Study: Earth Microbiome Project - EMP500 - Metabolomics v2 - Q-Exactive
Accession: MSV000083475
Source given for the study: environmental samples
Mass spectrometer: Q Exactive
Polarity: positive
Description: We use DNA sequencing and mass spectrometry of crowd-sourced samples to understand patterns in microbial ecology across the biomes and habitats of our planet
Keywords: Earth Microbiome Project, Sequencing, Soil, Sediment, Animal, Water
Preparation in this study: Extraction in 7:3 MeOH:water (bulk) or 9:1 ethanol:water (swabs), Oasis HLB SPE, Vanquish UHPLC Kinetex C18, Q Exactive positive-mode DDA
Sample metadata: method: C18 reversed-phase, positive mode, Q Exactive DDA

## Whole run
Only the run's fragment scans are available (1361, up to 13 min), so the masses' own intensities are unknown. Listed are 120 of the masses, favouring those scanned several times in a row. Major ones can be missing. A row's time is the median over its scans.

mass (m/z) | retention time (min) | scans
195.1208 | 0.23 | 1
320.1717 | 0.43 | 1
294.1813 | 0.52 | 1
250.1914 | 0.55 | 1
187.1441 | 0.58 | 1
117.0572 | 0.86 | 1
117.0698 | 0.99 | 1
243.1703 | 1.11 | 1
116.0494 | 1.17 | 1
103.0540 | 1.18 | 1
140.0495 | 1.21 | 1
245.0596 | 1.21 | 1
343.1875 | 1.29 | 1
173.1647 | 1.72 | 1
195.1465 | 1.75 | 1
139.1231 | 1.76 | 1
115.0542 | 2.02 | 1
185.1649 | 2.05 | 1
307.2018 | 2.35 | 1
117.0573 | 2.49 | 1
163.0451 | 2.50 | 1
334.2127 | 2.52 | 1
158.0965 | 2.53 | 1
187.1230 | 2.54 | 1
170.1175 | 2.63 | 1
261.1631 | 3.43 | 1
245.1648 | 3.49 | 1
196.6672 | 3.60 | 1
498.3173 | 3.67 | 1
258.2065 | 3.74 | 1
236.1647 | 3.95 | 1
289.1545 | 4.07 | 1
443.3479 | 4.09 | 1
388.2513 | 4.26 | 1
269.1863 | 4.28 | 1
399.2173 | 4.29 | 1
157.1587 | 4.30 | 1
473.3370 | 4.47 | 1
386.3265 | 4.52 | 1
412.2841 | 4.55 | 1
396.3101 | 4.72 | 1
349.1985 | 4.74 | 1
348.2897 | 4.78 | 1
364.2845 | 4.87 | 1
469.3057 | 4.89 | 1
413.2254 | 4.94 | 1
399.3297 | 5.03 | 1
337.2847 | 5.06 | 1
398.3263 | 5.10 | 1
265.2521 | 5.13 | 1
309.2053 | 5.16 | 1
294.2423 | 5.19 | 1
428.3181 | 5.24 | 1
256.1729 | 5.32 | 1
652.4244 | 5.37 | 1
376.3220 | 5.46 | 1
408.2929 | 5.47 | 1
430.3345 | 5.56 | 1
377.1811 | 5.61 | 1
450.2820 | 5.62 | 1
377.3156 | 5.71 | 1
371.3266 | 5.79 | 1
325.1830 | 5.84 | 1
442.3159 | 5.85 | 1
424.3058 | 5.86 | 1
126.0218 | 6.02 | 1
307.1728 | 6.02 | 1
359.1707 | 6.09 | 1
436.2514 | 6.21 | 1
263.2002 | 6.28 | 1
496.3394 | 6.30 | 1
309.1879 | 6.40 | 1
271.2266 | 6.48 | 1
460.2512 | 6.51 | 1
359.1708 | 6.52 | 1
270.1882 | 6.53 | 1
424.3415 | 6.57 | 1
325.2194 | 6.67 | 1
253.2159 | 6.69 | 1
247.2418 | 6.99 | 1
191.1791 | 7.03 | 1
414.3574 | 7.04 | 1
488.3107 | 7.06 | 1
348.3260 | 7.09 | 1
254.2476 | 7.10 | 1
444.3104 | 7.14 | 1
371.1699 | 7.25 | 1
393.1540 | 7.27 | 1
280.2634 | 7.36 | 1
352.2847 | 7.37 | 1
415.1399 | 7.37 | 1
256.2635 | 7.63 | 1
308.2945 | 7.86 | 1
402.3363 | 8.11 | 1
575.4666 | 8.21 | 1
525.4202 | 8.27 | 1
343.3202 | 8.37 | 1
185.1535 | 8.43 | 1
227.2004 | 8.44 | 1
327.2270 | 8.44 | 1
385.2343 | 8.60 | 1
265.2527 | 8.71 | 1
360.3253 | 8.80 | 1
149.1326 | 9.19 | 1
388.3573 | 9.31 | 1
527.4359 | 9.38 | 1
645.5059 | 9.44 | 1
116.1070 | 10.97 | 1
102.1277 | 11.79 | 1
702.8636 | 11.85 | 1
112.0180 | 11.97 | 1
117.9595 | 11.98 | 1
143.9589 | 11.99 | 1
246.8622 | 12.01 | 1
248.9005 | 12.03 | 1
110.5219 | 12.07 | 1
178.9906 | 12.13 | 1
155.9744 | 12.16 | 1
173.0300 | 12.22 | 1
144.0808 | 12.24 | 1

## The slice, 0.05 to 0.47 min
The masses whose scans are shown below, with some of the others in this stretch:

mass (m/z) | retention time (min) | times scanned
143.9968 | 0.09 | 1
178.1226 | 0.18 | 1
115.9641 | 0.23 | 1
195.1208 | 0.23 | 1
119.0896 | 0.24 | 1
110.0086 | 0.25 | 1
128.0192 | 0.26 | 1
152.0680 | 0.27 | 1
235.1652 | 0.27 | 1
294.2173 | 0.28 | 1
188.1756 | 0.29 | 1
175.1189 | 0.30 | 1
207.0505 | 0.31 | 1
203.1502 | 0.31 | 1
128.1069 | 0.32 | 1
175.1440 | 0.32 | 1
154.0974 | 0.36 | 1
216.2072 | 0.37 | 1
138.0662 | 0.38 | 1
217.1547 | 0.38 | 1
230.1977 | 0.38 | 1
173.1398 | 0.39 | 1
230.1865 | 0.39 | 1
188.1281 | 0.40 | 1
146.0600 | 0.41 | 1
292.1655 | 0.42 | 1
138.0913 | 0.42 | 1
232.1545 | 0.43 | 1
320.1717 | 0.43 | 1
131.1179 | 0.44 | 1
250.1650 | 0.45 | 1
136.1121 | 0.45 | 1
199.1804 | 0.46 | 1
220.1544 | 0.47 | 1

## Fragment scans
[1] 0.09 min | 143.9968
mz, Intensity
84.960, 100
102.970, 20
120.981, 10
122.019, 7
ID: Likely inorganic or metal-containing ion. Estimated probability 0.80.

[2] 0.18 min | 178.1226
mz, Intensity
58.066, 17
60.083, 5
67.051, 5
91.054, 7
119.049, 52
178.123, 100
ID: Ion formula C11H16NO+; adduct and structure open. Estimated probability 1.00.
Peak assignments:
58.066: C3H8N+ (loss of C8H8O)
91.054: C7H7+ (loss of C4H9NO)
119.049: C8H7O+ (loss of C3H9N)
178.123: C11H16NO+ precursor
Structure candidates for C11H16NO [M]+, most likely first:
(3-formylphenyl)methyl-trimethylazanium, C[N+](C)(C)Cc1cccc(C=O)c1: 34%
(2-formylphenyl)methyl-trimethylazanium, C[N+](C)(C)Cc1ccccc1C=O: 27%
trimethyl(phenacyl)azanium, C[N+](C)(C)CC(=O)c1ccccc1: 16%
(4-formylphenyl)methyl-trimethylazanium, C[N+](C)(C)Cc1ccc(C=O)cc1: 4%
other: 19%

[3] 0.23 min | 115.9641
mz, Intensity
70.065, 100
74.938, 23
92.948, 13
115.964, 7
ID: Likely nickel adduct ion: NiC2H4NO+. This scan alone may not settle the call. Estimated probability 0.81.

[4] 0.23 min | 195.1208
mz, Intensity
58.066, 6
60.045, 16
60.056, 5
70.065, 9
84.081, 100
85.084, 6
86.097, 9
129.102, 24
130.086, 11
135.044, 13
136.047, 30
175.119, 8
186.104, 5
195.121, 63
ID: Tentative composition C11H16NO2+. What was isolated is the M+1 isotope of that ion. Estimated probability 0.76.

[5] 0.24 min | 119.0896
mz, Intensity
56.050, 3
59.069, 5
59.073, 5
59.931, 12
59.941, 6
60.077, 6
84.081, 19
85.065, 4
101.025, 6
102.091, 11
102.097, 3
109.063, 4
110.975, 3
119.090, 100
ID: Precursor loses C2H4O2 to 59.069.

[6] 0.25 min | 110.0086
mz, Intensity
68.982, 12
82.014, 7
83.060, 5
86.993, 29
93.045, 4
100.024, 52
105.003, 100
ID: Likely magnesium adduct ion: MgC3H4NO2+. Estimated probability 0.96.

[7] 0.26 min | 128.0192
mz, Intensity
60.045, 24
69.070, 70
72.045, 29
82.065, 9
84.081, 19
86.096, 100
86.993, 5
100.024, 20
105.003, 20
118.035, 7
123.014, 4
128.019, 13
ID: Precursor loses CO to 100.024.

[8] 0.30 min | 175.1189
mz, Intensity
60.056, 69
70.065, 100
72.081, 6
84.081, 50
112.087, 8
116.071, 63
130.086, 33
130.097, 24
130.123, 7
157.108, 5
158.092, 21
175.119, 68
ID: C6H14N4O2, seen as [M+H]+. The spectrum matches Arginine, N=C(N)NCCCC(N)C(=O)O (MSI level 2). Compound class: Organic acids and derivatives / Carboxylic acids and derivatives.
Peak assignments:
70.065: C4H8N+ (loss of C2H7N3O2)
72.081: C4H10N+ (loss of C2H5N3O2)
112.087: C5H10N3+ (loss of CH5NO2)
116.071: C5H10NO2+ (loss of CH5N3)
130.097: C5H12N3O+ (loss of CH3NO)
157.108: C6H13N4O+ (loss of H2O)
158.092: C6H12N3O2+ (loss of NH3)
175.119: C6H15N4O2+ precursor

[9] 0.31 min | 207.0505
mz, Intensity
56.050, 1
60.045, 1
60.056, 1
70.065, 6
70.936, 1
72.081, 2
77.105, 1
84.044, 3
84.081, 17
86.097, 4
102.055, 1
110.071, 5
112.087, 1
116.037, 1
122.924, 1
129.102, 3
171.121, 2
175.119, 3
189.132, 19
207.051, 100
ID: By mass alone: 110.071 C5H8N3+, 102.055 C4H8NO2+, 84.044 C4H6NO+, 60.045 C2H6NO+, 56.050 C3H6N+. Often a marker: 110.071 (histidine immonium), 84.044 (glutamate or glutamine fragment); isomers are possible.

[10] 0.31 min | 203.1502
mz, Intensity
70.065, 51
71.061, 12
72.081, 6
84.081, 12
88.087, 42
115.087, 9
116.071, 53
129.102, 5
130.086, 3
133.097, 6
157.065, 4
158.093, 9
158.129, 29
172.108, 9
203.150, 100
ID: Tentatively Symmetric dimethylarginine, CN=C(NC)NCCCC(N)C(=O)O (C8H18N4O2, [M+H]+). Estimated probability 0.52. Likely class: Carboxylic acids and derivatives.
Peak assignments:
70.065: C4H8N+ (loss of C4H11N3O2)
71.061: C3H7N2+ (loss of C5H12N2O2)
72.081: C4H10N+ (loss of C4H9N3O2)
84.081: C5H10N+ (loss of C3H9N3O2)
88.087: C3H10N3+ (loss of C5H9NO2)
115.087: C5H11N2O+ (loss of C3H8N2O)
116.071: C5H10NO2+ (loss of C3H9N3)
129.102: C6H13N2O+ (loss of C2H6N2O)
130.086: C6H12NO2+ (loss of C2H7N3)
133.097: C5H13N2O2+ (loss of C3H6N2)
158.093: C6H12N3O2+ (loss of C2H7N)
158.129: C7H16N3O+ (loss of CH3NO)
172.108: C7H14N3O2+ (loss of CH5N)
203.150: C8H19N4O2+ precursor
Structure candidates for C8H18N4O2 [M+H]+, most likely first:
Symmetric dimethylarginine, CN=C(NC)NCCCC(N)C(=O)O: 52%
N,N-dimethylarginine, [H]N=C(NCCCC(N)C(=O)O)N(C)C: 12%
other: 36%

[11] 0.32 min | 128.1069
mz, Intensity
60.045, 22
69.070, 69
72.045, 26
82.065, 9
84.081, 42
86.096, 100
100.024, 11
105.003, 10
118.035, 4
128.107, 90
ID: Ion formula C7H14NO+; adduct and structure open. Estimated probability 0.97.
Peak assignments:
60.045: C2H6NO+ (loss of C5H8)
69.070: C5H9+ (loss of C2H5NO)
72.045: C3H6NO+ (loss of C4H8)
82.065: C5H8N+ (loss of C2H6O)
84.081: C5H10N+ (loss of C2H4O)
86.096: C5H12N+ (loss of C2H2O)
128.107: C7H14NO+ precursor

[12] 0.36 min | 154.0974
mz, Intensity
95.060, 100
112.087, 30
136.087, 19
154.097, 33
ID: [M+H]+ of C7H11N3O, probably N-Acetylhistamine, CC(=O)NCCc1c[nH]cn1. Estimated probability 0.88.
Peak assignments:
95.060: C5H7N2+ (loss of C2H5NO)
112.087: C5H10N3+ (loss of C2H2O)
136.087: C7H10N3+ (loss of H2O)
154.097: C7H12N3O+ precursor
Structure candidates for C7H11N3O [M+H]+, most likely first:
N-Acetylhistamine, CC(=O)NCCc1c[nH]cn1: 88%
other: 12%

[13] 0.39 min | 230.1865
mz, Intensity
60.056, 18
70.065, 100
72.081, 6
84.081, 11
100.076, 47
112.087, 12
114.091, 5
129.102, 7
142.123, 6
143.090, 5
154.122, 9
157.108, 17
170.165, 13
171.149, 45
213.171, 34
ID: Tentative composition C11H24N3O2+. Estimated probability 0.56. Likely class: Carboxylic acids and derivatives.
Peak assignments:
70.065: C4H8N+ (loss of C7H16N2O2)
72.081: C4H10N+ (loss of C7H14N2O2)
84.081: C5H10N+ (loss of C6H14N2O2)
100.076: C5H10NO+ (loss of C6H14N2O)
112.087: C5H10N3+ (loss of C6H14O2)
114.091: C6H12NO+ (loss of C5H12N2O)
129.102: C6H13N2O+ (loss of C5H11NO)
142.123: C8H16NO+ (loss of C3H8N2O)
154.122: C9H16NO+ (loss of C2H8N2O)
170.165: C9H20N3+ (loss of C2H4O2)
171.149: C9H19N2O+ (loss of C2H5NO)

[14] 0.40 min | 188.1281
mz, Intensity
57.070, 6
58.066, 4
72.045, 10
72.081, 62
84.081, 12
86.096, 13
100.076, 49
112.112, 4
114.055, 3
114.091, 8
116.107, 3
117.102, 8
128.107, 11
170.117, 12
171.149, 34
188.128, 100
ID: Ion C9H18NO3+, likely [M+H]+ of C9H17NO3; structure open. Estimated probability 0.83.
Peak assignments:
57.070: C4H9+ (loss of C5H9NO3)
58.066: C3H8N+ (loss of C6H10O3)
72.045: C3H6NO+ (loss of C6H12O2)
72.081: C4H10N+ (loss of C5H8O3)
84.081: C5H10N+ (loss of C4H8O3)
86.096: C5H12N+ (loss of C4H6O3)
100.076: C5H10NO+ (loss of C4H8O2)
112.112: C7H14N+ (loss of C2H4O3)
114.055: C5H8NO2+ (loss of C4H10O)
114.091: C6H12NO+ (loss of C3H6O2)
116.107: C6H14NO+ (loss of C3H4O2)
128.107: C7H14NO+ (loss of C2H4O2)
170.117: C9H16NO2+ (loss of H2O)
188.128: C9H18NO3+ precursor

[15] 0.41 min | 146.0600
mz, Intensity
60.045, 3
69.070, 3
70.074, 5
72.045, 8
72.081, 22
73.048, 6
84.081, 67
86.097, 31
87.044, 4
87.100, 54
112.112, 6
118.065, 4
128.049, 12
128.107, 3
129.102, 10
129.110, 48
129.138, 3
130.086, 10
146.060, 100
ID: Tentative composition C9H8NO+. Much of the strong signal is not assigned to this ion.

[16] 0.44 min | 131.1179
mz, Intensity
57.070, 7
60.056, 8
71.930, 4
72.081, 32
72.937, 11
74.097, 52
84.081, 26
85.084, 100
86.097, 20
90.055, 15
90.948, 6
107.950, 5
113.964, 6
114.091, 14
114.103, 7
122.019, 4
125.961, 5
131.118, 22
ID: Ion C6H15N2O+, likely [M+H]+ of C6H14N2O; structure open. Estimated probability 0.90.
Peak assignments:
57.070: C4H9+ (loss of C2H6N2O)
72.081: C4H10N+ (loss of C2H5NO)
74.097: C4H12N+ (loss of C2H3NO)
84.081: C5H10N+ (loss of CH5NO)
86.097: C5H12N+ (loss of CH3NO)
114.091: C6H12NO+ (loss of NH3)
131.118: C6H15N2O+ precursor
Structure candidates for C6H14N2O [M+H]+, most likely first:
isoleucinamide, CCC(C)C(N)C(N)=O: 6%
CC(C)CC(N)C(N)=O: 5%
other: 89%

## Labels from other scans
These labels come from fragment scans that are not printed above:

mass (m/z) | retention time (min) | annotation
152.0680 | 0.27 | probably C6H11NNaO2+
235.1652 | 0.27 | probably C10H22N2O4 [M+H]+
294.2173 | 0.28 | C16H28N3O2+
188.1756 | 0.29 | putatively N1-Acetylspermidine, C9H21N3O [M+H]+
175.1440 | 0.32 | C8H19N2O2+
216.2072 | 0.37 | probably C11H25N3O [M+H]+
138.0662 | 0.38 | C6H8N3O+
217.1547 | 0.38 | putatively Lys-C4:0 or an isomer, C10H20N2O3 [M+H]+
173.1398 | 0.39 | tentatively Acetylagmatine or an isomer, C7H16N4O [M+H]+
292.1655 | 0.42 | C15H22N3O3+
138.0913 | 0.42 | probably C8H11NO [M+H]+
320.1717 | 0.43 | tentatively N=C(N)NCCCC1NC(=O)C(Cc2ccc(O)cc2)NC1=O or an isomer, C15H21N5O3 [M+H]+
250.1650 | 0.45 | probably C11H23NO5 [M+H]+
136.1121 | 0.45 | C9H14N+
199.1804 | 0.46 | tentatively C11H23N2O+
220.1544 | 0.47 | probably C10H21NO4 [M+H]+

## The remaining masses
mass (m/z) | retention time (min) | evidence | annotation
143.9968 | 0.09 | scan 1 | probably an inorganic or metal-containing ion
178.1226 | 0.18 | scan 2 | C11H16NO+
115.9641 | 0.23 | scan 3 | probably a nickel adduct ion
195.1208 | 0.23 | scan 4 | perhaps an isotope peak of C11H16NO2+
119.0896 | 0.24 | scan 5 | no label
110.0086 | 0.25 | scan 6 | probably a magnesium adduct ion
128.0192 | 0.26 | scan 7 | no label
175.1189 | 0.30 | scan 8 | putatively Arginine, C6H14N4O2 [M+H]+
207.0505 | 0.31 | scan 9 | no label
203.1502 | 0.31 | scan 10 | tentatively Symmetric dimethylarginine, C8H18N4O2 [M+H]+
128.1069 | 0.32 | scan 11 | C7H14NO+
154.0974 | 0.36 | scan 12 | likely N-Acetylhistamine, C7H11N3O [M+H]+
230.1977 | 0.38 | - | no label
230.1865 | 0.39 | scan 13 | tentatively C11H24N3O2+
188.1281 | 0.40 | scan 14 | probably C9H17NO3 [M+H]+
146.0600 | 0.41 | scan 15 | tentatively C9H8NO+ (the spectrum may be mixed)
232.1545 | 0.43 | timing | probably [M+H-H2O]+ of the molecule that gives 250.1650 (C11H23NO5)
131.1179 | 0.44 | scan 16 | probably C6H14N2O [M+H]+

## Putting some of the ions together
- At 0.45 min, 2 masses probably come from one molecule, C11H23NO5: 250.1650 [M+H]+ and 232.1545 [M+H-H2O]+.